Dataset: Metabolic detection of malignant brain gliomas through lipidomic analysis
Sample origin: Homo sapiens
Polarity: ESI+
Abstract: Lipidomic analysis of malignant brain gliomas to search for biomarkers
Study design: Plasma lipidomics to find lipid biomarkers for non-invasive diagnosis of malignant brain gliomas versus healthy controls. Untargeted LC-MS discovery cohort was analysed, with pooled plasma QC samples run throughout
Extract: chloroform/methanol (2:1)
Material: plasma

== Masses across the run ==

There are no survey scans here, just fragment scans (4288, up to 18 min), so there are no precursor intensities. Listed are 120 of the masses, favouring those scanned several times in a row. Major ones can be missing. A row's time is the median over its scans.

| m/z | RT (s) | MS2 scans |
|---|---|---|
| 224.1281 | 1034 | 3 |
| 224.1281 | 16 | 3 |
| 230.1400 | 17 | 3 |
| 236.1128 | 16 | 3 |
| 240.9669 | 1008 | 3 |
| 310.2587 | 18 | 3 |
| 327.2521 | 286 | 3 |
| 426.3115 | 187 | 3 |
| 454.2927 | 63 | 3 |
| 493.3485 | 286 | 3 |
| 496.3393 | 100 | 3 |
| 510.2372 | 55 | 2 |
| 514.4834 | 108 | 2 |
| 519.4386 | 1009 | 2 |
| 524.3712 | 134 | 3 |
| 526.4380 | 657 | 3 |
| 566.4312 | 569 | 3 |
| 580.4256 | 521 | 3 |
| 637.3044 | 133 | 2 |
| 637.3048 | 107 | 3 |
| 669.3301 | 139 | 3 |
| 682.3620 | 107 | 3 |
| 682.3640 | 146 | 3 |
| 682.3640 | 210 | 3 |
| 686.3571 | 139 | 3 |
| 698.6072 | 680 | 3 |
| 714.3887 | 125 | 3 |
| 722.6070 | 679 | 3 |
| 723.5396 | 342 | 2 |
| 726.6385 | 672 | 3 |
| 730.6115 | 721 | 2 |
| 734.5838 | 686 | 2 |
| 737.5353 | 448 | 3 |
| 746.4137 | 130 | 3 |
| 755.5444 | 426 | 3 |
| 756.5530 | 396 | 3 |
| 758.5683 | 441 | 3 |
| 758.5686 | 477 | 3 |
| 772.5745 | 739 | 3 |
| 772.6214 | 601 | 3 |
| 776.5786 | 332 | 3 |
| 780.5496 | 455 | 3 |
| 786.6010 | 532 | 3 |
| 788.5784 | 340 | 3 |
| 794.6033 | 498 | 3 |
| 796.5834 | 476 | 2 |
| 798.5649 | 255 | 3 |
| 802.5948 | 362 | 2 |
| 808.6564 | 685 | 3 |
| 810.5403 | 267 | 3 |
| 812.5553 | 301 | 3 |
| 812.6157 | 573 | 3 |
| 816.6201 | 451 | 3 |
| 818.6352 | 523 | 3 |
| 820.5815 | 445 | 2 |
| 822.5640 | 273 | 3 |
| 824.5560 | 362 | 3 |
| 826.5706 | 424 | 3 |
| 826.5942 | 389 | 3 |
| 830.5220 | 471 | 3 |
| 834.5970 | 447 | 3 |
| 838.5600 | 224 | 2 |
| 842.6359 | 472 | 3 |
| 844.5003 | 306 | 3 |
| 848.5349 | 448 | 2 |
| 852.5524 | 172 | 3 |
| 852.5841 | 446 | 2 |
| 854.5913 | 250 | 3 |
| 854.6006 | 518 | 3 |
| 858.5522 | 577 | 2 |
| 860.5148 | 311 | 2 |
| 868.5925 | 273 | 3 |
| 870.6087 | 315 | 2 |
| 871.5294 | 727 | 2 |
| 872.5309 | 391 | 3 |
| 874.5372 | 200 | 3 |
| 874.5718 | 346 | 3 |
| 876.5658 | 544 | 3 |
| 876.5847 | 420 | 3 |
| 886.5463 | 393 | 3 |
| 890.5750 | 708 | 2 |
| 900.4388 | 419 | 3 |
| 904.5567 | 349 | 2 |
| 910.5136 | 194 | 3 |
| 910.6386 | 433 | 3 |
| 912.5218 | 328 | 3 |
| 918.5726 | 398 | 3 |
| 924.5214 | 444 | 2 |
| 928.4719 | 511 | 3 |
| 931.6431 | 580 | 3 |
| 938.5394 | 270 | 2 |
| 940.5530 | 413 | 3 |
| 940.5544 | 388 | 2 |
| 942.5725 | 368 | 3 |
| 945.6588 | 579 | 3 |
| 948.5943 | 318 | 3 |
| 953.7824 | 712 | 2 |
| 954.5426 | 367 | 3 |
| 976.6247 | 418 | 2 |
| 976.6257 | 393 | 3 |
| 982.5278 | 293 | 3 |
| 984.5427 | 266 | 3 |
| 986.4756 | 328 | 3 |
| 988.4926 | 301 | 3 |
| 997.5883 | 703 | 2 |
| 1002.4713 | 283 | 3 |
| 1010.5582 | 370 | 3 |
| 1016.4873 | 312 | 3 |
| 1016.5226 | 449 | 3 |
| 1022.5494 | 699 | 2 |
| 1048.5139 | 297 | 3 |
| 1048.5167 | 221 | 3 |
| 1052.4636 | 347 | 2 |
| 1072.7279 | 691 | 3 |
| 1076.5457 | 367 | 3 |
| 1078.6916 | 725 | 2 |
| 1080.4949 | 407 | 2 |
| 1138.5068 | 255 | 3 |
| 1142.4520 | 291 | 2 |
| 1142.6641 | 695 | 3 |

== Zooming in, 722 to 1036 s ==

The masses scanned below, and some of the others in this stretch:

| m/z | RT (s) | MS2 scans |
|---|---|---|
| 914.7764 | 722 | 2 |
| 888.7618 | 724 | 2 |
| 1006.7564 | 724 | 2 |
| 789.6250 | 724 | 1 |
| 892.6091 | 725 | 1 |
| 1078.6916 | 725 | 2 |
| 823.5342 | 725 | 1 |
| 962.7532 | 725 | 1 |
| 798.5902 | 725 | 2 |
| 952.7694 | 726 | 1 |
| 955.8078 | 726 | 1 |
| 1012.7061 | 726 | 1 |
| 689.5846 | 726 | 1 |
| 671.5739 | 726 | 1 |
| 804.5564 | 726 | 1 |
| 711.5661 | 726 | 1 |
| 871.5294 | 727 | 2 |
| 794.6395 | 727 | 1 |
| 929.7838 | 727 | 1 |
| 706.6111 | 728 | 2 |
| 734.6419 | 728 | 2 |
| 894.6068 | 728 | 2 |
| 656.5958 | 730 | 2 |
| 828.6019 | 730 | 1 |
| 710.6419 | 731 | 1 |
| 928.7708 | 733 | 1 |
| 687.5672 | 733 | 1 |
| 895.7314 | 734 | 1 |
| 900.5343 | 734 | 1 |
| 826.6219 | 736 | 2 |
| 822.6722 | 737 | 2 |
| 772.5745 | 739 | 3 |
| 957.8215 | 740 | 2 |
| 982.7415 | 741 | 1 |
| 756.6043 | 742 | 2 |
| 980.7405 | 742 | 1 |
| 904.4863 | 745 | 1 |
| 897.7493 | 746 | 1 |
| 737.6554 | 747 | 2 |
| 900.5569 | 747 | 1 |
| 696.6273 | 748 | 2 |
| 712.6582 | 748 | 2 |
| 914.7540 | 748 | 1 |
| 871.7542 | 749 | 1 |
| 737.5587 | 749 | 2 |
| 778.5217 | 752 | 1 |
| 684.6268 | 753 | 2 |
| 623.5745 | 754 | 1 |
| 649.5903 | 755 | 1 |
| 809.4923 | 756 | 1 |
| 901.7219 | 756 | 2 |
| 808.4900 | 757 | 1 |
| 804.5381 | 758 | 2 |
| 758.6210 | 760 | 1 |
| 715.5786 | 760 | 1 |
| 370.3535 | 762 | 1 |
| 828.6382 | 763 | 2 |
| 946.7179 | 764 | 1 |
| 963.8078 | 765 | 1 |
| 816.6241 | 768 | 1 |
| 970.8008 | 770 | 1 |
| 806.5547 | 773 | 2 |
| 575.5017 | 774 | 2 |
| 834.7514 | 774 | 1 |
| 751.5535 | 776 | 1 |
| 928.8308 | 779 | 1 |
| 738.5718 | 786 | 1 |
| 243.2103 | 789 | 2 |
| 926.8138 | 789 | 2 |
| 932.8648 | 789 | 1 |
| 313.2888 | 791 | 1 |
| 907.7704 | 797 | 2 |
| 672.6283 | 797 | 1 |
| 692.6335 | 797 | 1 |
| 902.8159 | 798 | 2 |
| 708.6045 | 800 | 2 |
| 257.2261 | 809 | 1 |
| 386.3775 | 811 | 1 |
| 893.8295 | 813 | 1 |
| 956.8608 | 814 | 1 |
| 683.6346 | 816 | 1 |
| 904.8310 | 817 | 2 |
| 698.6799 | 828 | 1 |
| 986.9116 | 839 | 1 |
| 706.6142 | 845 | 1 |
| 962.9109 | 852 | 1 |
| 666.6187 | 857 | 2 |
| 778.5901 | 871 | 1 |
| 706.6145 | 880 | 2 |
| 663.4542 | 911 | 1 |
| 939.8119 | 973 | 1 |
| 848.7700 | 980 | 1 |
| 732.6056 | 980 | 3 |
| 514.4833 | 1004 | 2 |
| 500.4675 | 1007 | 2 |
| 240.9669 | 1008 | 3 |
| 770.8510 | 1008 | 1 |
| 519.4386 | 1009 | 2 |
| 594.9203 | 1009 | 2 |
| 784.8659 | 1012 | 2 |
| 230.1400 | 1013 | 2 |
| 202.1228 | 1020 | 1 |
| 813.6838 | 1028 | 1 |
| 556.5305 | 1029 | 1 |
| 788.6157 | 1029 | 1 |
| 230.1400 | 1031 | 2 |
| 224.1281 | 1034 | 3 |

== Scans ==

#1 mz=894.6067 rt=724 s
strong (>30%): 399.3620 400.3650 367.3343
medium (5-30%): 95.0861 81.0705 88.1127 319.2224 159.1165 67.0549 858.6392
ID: Fragments with one fitting formula: 95.0861 C7H11+, 88.1127 C5H14N+, 81.0705 C6H9+, 67.0549 C5H7+.

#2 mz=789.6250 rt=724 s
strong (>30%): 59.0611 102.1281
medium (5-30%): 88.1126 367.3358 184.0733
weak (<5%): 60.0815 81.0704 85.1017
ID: Fragments with one fitting formula: 102.1281 C6H16N+, 88.1126 C5H14N+, 59.0611 C2H7N2+.

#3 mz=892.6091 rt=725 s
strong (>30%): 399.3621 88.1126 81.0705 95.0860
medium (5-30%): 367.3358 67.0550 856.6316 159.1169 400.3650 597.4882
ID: Neutral losses: HCl to 856.6316. Fragments with one fitting formula: 159.1169 C12H15+, 95.0860 C7H11+, 88.1126 C5H14N+, 81.0705 C6H9+, 67.0550 C5H7+.

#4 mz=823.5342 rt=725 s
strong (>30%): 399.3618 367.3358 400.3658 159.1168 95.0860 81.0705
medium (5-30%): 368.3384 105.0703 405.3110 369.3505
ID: Fragments with one fitting formula: 159.1168 C12H15+, 105.0703 C8H9+, 95.0860 C7H11+, 81.0705 C6H9+.

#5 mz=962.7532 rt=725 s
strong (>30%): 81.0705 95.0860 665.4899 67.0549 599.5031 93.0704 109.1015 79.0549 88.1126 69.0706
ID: Fragments with one fitting formula: 109.1015 C8H13+, 95.0860 C7H11+, 93.0704 C7H9+, 88.1126 C5H14N+, 81.0705 C6H9+, 79.0549 C6H7+, 69.0706 C5H9+, 67.0549 C5H7+.

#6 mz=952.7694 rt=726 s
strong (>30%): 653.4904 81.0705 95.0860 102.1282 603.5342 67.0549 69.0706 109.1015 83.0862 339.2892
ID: Fragments with one fitting formula: 109.1015 C8H13+, 102.1282 C6H16N+, 95.0860 C7H11+, 83.0862 C6H11+, 81.0705 C6H9+, 69.0706 C5H9+, 67.0549 C5H7+.

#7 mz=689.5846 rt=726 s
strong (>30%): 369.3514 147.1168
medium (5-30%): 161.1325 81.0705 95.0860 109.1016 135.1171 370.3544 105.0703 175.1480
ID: Probably CE 20:4;O, C47H76O3, as [M+H]+. (p = 0.77).
Peak formulas, by exact mass:
  369.3514 C27H45+
  175.1480 C13H19+
  161.1325 C12H17+
  147.1168 C11H15+
  135.1171 C10H15+
  109.1016 C8H13+
  105.0703 C8H9+
  95.0860 C7H11+
  81.0705 C6H9+

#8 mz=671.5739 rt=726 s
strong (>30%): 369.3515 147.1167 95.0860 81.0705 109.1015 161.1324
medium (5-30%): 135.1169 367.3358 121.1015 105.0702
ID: Tentative composition C47H75O2+. Another ion of the same compound would help confirm this. (p = 0.76).
Peak formulas, by exact mass:
  369.3515 C27H45+
  367.3358 C27H43+
  161.1324 C12H17+
  147.1167 C11H15+
  135.1169 C10H15+
  121.1015 C9H13+
  109.1015 C8H13+
  105.0702 C8H9+
  95.0860 C7H11+
  81.0705 C6H9+

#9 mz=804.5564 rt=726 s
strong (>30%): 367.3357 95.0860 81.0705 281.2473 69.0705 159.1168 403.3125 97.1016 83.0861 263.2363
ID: Fragments with one fitting formula: 159.1168 C12H15+, 97.1016 C7H13+, 95.0860 C7H11+, 83.0861 C6H11+, 81.0705 C6H9+, 69.0705 C5H9+.

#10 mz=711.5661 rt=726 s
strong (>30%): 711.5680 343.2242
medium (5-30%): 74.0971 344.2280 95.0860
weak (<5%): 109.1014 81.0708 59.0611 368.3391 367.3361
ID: Elutes with scan 7, and the two masses fit one molecule, C47H76O3, as [M+H]+ there and [M+Na]+ here. So this ion is probably C47H76NaO3+.
Peak formulas, by exact mass:
  711.5680 precursor
  343.2242 C20H32NaO3+
  109.1014 C8H13+
  95.0860 C7H11+
  81.0708 C6H9+

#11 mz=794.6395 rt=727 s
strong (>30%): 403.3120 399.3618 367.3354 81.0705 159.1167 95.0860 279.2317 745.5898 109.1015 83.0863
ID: Fragments with one fitting formula: 159.1167 C12H15+, 109.1015 C8H13+, 95.0860 C7H11+, 83.0863 C6H11+, 81.0705 C6H9+.

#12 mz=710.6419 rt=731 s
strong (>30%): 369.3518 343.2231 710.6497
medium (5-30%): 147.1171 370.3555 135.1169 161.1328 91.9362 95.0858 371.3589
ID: A weak lead: CE 20:2;O, C47H80O3, [M+NH4]+. (p = 0.83).
Peak formulas, by exact mass:
  710.6497 precursor
  369.3518 C27H45+
  161.1328 C12H17+
  147.1171 C11H15+
  135.1169 C10H15+
  95.0858 C7H11+

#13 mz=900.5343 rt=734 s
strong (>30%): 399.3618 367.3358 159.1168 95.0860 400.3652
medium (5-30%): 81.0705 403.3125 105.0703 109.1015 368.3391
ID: Fragments with one fitting formula: 159.1168 C12H15+, 109.1015 C8H13+, 105.0703 C8H9+, 95.0860 C7H11+, 81.0705 C6H9+. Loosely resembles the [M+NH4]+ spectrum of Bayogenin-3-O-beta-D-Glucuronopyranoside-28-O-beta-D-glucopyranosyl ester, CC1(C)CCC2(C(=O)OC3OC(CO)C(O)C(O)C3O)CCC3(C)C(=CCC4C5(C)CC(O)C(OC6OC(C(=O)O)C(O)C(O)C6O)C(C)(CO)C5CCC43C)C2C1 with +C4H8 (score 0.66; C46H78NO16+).

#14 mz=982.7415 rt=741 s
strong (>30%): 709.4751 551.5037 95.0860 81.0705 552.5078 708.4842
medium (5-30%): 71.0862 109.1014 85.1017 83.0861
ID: Fragments with one fitting formula: 109.1014 C8H13+, 95.0860 C7H11+, 85.1017 C6H13+, 83.0861 C6H11+, 81.0705 C6H9+, 71.0862 C5H11+.

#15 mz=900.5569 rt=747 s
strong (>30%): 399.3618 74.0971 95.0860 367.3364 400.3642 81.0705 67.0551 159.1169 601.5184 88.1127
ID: Fragments with one fitting formula: 159.1169 C12H15+, 95.0860 C7H11+, 88.1127 C5H14N+, 81.0705 C6H9+, 74.0971 C4H12N+, 67.0551 C5H7+.

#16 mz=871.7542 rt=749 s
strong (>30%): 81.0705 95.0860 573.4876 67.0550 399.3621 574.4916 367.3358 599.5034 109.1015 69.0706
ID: Tentative composition C55H100NO6+. (p = 0.87) Class: Glycerolipids. What was isolated is the M+1 isotope of that ion.

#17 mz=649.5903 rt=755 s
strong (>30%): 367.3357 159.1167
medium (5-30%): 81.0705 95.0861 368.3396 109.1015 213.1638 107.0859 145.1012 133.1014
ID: Tentative composition C45H77O2+. (p = 0.76).
Peak formulas, by exact mass:
  367.3357 C27H43+
  213.1638 C16H21+
  159.1167 C12H15+
  145.1012 C11H13+
  133.1014 C10H13+
  109.1015 C8H13+
  107.0859 C8H11+
  95.0861 C7H11+
  81.0705 C6H9+

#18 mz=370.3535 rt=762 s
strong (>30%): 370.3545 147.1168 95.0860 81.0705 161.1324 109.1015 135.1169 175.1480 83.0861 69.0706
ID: The ion is C27H45+. (p = 0.97) Class: Steroids and steroid derivatives. What was isolated is the M+1 isotope of that ion.

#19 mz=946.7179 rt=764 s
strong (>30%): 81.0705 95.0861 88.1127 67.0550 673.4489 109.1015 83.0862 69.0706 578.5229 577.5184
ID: Tentative composition C52H100NO13+. This spectrum alone may not be enough to confirm it. (p = 0.62).
Peak formulas, by exact mass:
  577.5184 C37H69O4+
  109.1015 C8H13+
  95.0861 C7H11+
  88.1127 C5H14N+
  83.0862 C6H11+
  81.0705 C6H9+
  69.0706 C5H9+
  67.0550 C5H7+

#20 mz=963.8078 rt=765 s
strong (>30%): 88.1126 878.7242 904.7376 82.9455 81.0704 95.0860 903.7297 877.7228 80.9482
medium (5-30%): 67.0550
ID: Tentative composition C61H107N2O6+. Another ion of the same compound would help confirm this. (p = 0.87).
Peak formulas, by exact mass:
  904.7376 C58H98NO6+
  903.7297 C58H97NO6+•
  878.7242 C56H96NO6+
  877.7228 C56H95NO6+•
  95.0860 C7H11+
  88.1126 C5H14N+
  81.0704 C6H9+
  67.0550 C5H7+

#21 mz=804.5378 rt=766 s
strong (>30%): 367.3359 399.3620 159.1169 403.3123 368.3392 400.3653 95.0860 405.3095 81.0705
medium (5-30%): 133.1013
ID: Fragments with one fitting formula: 159.1169 C12H15+, 133.1013 C10H13+, 95.0860 C7H11+, 81.0705 C6H9+.

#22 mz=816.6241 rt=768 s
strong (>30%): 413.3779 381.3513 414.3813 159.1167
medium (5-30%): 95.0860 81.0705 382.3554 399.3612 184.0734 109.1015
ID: Fragments with one fitting formula: 159.1167 C12H15+, 109.1015 C8H13+, 95.0860 C7H11+, 81.0705 C6H9+.

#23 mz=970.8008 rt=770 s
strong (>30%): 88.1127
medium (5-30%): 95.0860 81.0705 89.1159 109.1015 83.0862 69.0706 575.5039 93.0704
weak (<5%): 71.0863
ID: Tentative composition C58H109NNaO8+. Another ion of the same compound would help confirm this. (p = 0.82).
Peak formulas, by exact mass:
  109.1015 C8H13+
  95.0860 C7H11+
  93.0704 C7H9+
  88.1127 C5H14N+
  83.0862 C6H11+
  81.0705 C6H9+
  71.0863 C5H11+
  69.0706 C5H9+

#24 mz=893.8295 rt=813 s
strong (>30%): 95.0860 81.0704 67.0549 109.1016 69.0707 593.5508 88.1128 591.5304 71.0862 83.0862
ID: The ion is C56H110NO6+. (p = 0.94) Class: Glycerolipids. What was isolated is the M+1 isotope of that ion.

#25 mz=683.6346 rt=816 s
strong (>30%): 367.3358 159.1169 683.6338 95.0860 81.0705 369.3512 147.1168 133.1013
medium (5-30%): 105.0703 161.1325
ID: Tentative composition C46H83O3+. Another ion of the same compound would help confirm this. (p = 0.86).
Peak formulas, by exact mass:
  683.6338 precursor
  369.3512 C27H45+
  367.3358 C27H43+
  161.1325 C12H17+
  159.1169 C12H15+
  147.1168 C11H15+
  133.1013 C10H13+
  105.0703 C8H9+
  95.0860 C7H11+
  81.0705 C6H9+

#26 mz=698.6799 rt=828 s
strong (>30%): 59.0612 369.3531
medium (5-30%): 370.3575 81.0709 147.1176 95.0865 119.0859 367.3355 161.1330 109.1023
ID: Fragments with one fitting formula: 161.1330 C12H17+, 147.1176 C11H15+, 119.0859 C9H11+, 109.1023 C8H13+, 95.0865 C7H11+, 81.0709 C6H9+, 59.0612 C2H7N2+.

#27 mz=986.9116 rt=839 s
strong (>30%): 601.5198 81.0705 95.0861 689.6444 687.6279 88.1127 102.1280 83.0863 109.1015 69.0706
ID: The ion is C63H120NO6+. (p = 1.00). Class: Glycerolipids.
Peak formulas, by exact mass:
  689.6444 C45H85O4+
  687.6279 C45H83O4+
  601.5198 C39H69O4+
  109.1015 C8H13+
  95.0861 C7H11+
  83.0863 C6H11+
  81.0705 C6H9+
  69.0706 C5H9+

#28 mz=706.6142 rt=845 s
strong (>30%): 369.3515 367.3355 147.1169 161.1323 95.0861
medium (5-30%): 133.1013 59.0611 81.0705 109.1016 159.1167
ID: Fragments with one fitting formula: 161.1323 C12H17+, 159.1167 C12H15+, 147.1169 C11H15+, 133.1013 C10H13+, 109.1016 C8H13+, 95.0861 C7H11+, 81.0705 C6H9+, 59.0611 C2H7N2+.

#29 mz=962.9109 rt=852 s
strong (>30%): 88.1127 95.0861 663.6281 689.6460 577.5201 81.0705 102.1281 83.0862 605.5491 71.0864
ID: The ion is C61H120NO6+. (p = 0.99). Class: Glycerolipids.
Peak formulas, by exact mass:
  689.6460 C45H85O4+
  663.6281 C43H83O4+
  605.5491 C39H73O4+
  577.5201 C37H69O4+
  95.0861 C7H11+
  83.0862 C6H11+
  81.0705 C6H9+
  71.0864 C5H11+

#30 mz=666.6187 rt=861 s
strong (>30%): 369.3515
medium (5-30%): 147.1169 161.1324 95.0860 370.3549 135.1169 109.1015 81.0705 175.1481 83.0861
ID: Level 3: CE 18:2 | C45H76O2 | [M+NH4]+.
Peak formulas, by exact mass:
  369.3515 C27H45+
  175.1481 C13H19+
  161.1324 C12H17+
  147.1169 C11H15+
  135.1169 C10H15+
  109.1015 C8H13+
  95.0860 C7H11+
  83.0861 C6H11+
  81.0705 C6H9+

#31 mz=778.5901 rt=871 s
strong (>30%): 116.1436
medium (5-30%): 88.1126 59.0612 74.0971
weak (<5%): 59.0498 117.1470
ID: Fragments with one fitting formula: 116.1436 C7H18N+, 88.1126 C5H14N+, 74.0971 C4H12N+, 59.0612 C2H7N2+.

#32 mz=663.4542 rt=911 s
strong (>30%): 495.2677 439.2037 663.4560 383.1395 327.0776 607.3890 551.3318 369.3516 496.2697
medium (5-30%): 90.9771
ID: Formula C42H63O4P, ion [M+H]+. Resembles Tris(2,4-di-tert-butylphenyl)phosphate (CC(C)(C)c1ccc(OP(=O)(Oc2ccc(C(C)(C)C)cc2C(C)(C)C)Oc2ccc(C(C)(C)C)cc2C(C)(C)C)c(C(C)(C)C)c1) but not peak for peak; possibly an isomer. Compound class: Organic acids and derivatives / Organic phosphoric acids and derivatives.
Peak formulas, by exact mass:
  663.4560 precursor
  607.3890 C38H56O4P+
  551.3318 C34H48O4P+
  495.2677 C30H40O4P+
  439.2037 C26H32O4P+
  383.1395 C22H24O4P+
  327.0776 C18H16O4P+

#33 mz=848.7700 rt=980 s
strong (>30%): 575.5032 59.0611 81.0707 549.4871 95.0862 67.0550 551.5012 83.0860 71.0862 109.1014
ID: The ion is C53H102NO6+. (p = 0.98). Class: Glycerolipids.
Peak formulas, by exact mass:
  575.5032 C37H67O4+
  551.5012 C35H67O4+
  549.4871 C35H65O4+
  109.1014 C8H13+
  95.0862 C7H11+
  83.0860 C6H11+
  81.0707 C6H9+
  71.0862 C5H11+
  67.0550 C5H7+

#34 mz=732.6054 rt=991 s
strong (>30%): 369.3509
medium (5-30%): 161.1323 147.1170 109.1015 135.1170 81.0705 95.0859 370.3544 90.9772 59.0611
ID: Fragments with one fitting formula: 161.1323 C12H17+, 147.1170 C11H15+, 135.1170 C10H15+, 109.1015 C8H13+, 95.0859 C7H11+, 81.0705 C6H9+, 59.0611 C2H7N2+.

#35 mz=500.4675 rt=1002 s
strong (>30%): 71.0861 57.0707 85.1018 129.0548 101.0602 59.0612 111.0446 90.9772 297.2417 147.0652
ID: Likely formula C30H58O4 ([M+NH4]+, ion C30H62NO4+). (p = 0.94). Class: Fatty Acyls.
Possible structures for C30H58O4 [M+NH4]+ (probability):
  bis(10-methylundecyl) hexanedioate, CC(C)CCCCCCCCCOC(=O)CCCCC(=O)OCCCCCCCCCC(C)C 0.26
  didodecyl hexanedioate, CCCCCCCCCCCCOC(=O)CCCCC(=O)OCCCCCCCCCCCC 0.10
  bis(2-butyloctyl) hexanedioate, CCCCCCC(CCCC)COC(=O)CCCCC(=O)OCC(CCCC)CCCCCC 0.04
  bis(2-ethyldecyl) hexanedioate, CCCCCCCCC(CC)COC(=O)CCCCC(=O)OCC(CC)CCCCCCCC 0.03
  something else 0.57
Peak formulas, by exact mass:
  147.0652 C6H11O4+
  129.0548 C6H9O3+
  111.0446 C6H7O2+
  101.0602 C5H9O2+
  85.1018 C6H13+
  71.0861 C5H11+
  57.0707 C4H9+

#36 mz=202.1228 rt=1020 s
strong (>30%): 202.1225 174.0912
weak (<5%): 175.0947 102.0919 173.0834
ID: Likely formula C13H15NO ([M+H]+, ion C13H16NO+). (p = 0.74). Class: Quinolines and derivatives.
Possible structures for C13H15NO [M+H]+ (probability):
  6-ethoxy-2,4-dimethylquinoline, CCOc1ccc2nc(C)cc(C)c2c1 0.31
  6-ethoxy-2,3-dimethylquinoline, CCOc1ccc2nc(C)c(C)cc2c1 0.03
  something else 0.66
Peak formulas, by exact mass:
  202.1225 precursor
  174.0912 C11H12NO+

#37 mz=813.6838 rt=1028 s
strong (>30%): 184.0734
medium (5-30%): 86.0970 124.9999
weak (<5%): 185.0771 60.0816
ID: Lipid: SM 42:2;O2 (C47H93N2O6P, [M+H]+).
Peak formulas, by exact mass:
  124.9999 C2H6O4P+
  86.0970 C5H12N+

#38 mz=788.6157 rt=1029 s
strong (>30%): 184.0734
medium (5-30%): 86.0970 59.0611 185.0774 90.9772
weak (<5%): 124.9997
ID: [M+H]+ of PC 36:1, C44H86NO8P (rule-based lipid annotation).
Peak formulas, by exact mass:
  124.9997 C2H6O4P+
  86.0970 C5H12N+

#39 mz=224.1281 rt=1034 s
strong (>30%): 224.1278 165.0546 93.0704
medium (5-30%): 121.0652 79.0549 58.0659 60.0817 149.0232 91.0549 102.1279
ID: The ion is C12H18NO3+. (p = 1.00).
Peak formulas, by exact mass:
  224.1278 precursor
  165.0546 C9H9O3+
  121.0652 C8H9O+
  93.0704 C7H9+
  91.0549 C7H7+
  79.0549 C6H7+
  60.0817 C3H10N+
  58.0659 C3H8N+

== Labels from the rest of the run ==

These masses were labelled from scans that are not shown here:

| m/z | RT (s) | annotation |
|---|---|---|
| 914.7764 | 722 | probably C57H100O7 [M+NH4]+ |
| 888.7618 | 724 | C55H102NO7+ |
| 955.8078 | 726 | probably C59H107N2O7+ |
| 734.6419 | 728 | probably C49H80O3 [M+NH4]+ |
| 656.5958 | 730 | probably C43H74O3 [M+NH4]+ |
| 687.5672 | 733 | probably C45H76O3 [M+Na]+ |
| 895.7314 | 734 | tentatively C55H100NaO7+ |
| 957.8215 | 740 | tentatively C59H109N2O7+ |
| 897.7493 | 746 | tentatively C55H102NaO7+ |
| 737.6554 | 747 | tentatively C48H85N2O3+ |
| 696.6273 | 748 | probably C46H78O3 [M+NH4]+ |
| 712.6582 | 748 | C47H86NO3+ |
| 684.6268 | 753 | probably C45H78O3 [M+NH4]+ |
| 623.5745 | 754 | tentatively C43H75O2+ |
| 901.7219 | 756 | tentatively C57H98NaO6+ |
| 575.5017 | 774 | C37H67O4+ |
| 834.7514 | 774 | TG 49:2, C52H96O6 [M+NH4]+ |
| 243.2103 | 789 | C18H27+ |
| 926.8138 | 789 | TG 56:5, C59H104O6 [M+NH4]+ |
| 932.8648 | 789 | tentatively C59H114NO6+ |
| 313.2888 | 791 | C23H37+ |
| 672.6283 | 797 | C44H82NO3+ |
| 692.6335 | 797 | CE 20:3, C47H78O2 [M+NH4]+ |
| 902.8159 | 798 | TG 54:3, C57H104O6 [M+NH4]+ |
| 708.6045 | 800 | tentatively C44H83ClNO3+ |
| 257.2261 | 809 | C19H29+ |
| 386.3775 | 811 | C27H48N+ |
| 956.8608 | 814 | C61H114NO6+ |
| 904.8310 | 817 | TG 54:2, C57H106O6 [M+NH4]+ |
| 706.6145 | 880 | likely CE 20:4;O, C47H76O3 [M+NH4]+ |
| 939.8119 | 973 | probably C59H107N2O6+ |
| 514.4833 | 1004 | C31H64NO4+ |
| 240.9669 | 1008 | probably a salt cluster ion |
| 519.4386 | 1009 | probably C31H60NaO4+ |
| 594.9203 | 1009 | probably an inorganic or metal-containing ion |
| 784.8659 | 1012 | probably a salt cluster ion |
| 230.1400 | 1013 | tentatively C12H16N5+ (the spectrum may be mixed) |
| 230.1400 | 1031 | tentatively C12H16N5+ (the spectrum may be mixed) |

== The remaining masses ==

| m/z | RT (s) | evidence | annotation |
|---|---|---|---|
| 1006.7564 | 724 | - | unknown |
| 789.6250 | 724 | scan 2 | unknown |
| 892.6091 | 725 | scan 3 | unknown |
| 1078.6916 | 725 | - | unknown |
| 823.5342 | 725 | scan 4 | unknown |
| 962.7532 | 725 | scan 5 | unknown |
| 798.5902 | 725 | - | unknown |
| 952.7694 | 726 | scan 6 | unknown |
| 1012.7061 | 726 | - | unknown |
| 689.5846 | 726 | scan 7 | likely CE 20:4;O, C47H76O3 [M+H]+ |
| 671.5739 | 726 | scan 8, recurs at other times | tentatively C47H75O2+ (perhaps background, or a peak's tail) |
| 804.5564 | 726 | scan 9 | unknown |
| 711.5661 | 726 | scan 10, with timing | probably [M+Na]+ of the molecule that gives 689.5846 (likely CE 20:4;O) |
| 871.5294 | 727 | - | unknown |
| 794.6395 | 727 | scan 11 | unknown |
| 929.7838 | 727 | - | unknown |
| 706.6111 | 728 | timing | probably [M+NH4]+ of the molecule that gives 689.5846 (likely CE 20:4;O) |
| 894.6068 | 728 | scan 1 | unknown |
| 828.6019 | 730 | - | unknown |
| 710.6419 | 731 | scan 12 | tentatively CE 20:2;O, C47H80O3 [M+NH4]+ |
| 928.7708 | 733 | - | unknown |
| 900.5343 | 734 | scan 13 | unknown |
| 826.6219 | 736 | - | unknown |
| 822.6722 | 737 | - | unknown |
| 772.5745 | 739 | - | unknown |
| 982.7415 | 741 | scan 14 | unknown |
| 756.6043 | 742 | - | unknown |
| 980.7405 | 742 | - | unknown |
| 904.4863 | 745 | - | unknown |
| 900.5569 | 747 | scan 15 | unknown |
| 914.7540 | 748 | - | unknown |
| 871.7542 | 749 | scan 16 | perhaps an isotope peak of C55H100NO6+ |
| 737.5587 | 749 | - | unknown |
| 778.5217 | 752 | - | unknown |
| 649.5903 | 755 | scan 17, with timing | probably [M+H-H2O]+ of the molecule that gives 684.6268 (C45H78O3) |
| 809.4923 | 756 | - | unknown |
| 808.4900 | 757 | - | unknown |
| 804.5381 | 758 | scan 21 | unknown |
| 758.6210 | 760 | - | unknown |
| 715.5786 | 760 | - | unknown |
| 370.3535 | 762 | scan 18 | perhaps an isotope peak of C27H45+ |
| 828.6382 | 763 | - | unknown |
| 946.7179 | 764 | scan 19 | tentatively C52H100NO13+ |
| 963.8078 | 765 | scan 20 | tentatively C61H107N2O6+ |
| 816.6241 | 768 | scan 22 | unknown |
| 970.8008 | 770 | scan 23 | tentatively C58H109NNaO8+ |
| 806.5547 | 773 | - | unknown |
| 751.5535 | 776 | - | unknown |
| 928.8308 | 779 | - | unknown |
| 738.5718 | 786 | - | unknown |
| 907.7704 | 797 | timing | probably [M+Na]+ of the molecule that gives 902.8159 (TG 54:3) |
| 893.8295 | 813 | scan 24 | perhaps an isotope peak of C56H110NO6+ |
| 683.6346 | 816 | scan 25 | tentatively C46H83O3+ |
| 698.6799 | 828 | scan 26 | unknown |
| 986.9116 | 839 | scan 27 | C63H120NO6+ |
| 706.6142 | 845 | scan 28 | unknown |
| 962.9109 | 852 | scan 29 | C61H120NO6+ |
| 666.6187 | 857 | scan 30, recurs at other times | CE 18:2, C45H76O2 [M+NH4]+ (perhaps background, or a peak's tail) |
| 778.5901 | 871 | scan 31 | unknown |
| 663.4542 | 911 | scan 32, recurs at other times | tentatively Tris(2,4-di-tert-butylphenyl)phosphate or an isomer, C42H63O4P [M+H]+, usually a lab contaminant (perhaps background, or a peak's tail) |
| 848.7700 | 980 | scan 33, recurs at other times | C53H102NO6+ (perhaps background, or a peak's tail) |
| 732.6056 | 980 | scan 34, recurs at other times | unknown (perhaps background, or a peak's tail) |
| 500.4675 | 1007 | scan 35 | probably C30H58O4 [M+NH4]+ |
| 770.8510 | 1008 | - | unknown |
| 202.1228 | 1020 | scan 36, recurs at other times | probably C13H15NO [M+H]+ (perhaps background, or a peak's tail) |
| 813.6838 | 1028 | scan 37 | SM 42:2;O2, C47H93N2O6P [M+H]+ |
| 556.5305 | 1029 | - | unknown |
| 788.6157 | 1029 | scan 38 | PC 36:1, C44H86NO8P [M+H]+ |
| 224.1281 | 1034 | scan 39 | C12H18NO3+ |

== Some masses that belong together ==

- At 726 s, 3 masses probably come from one molecule, likely CE 20:4;O (C47H76O3): 689.5846 [M+H]+, 711.5661 [M+Na]+ and 706.6111 [M+NH4]+.
- At 753 s, 2 masses probably come from one molecule, C45H78O3: 684.6268 [M+NH4]+ and 649.5903 [M+H-H2O]+.
- At 798 s, 2 masses probably come from one molecule, TG 54:3 (C57H104O6): 902.8159 [M+NH4]+ and 907.7704 [M+Na]+.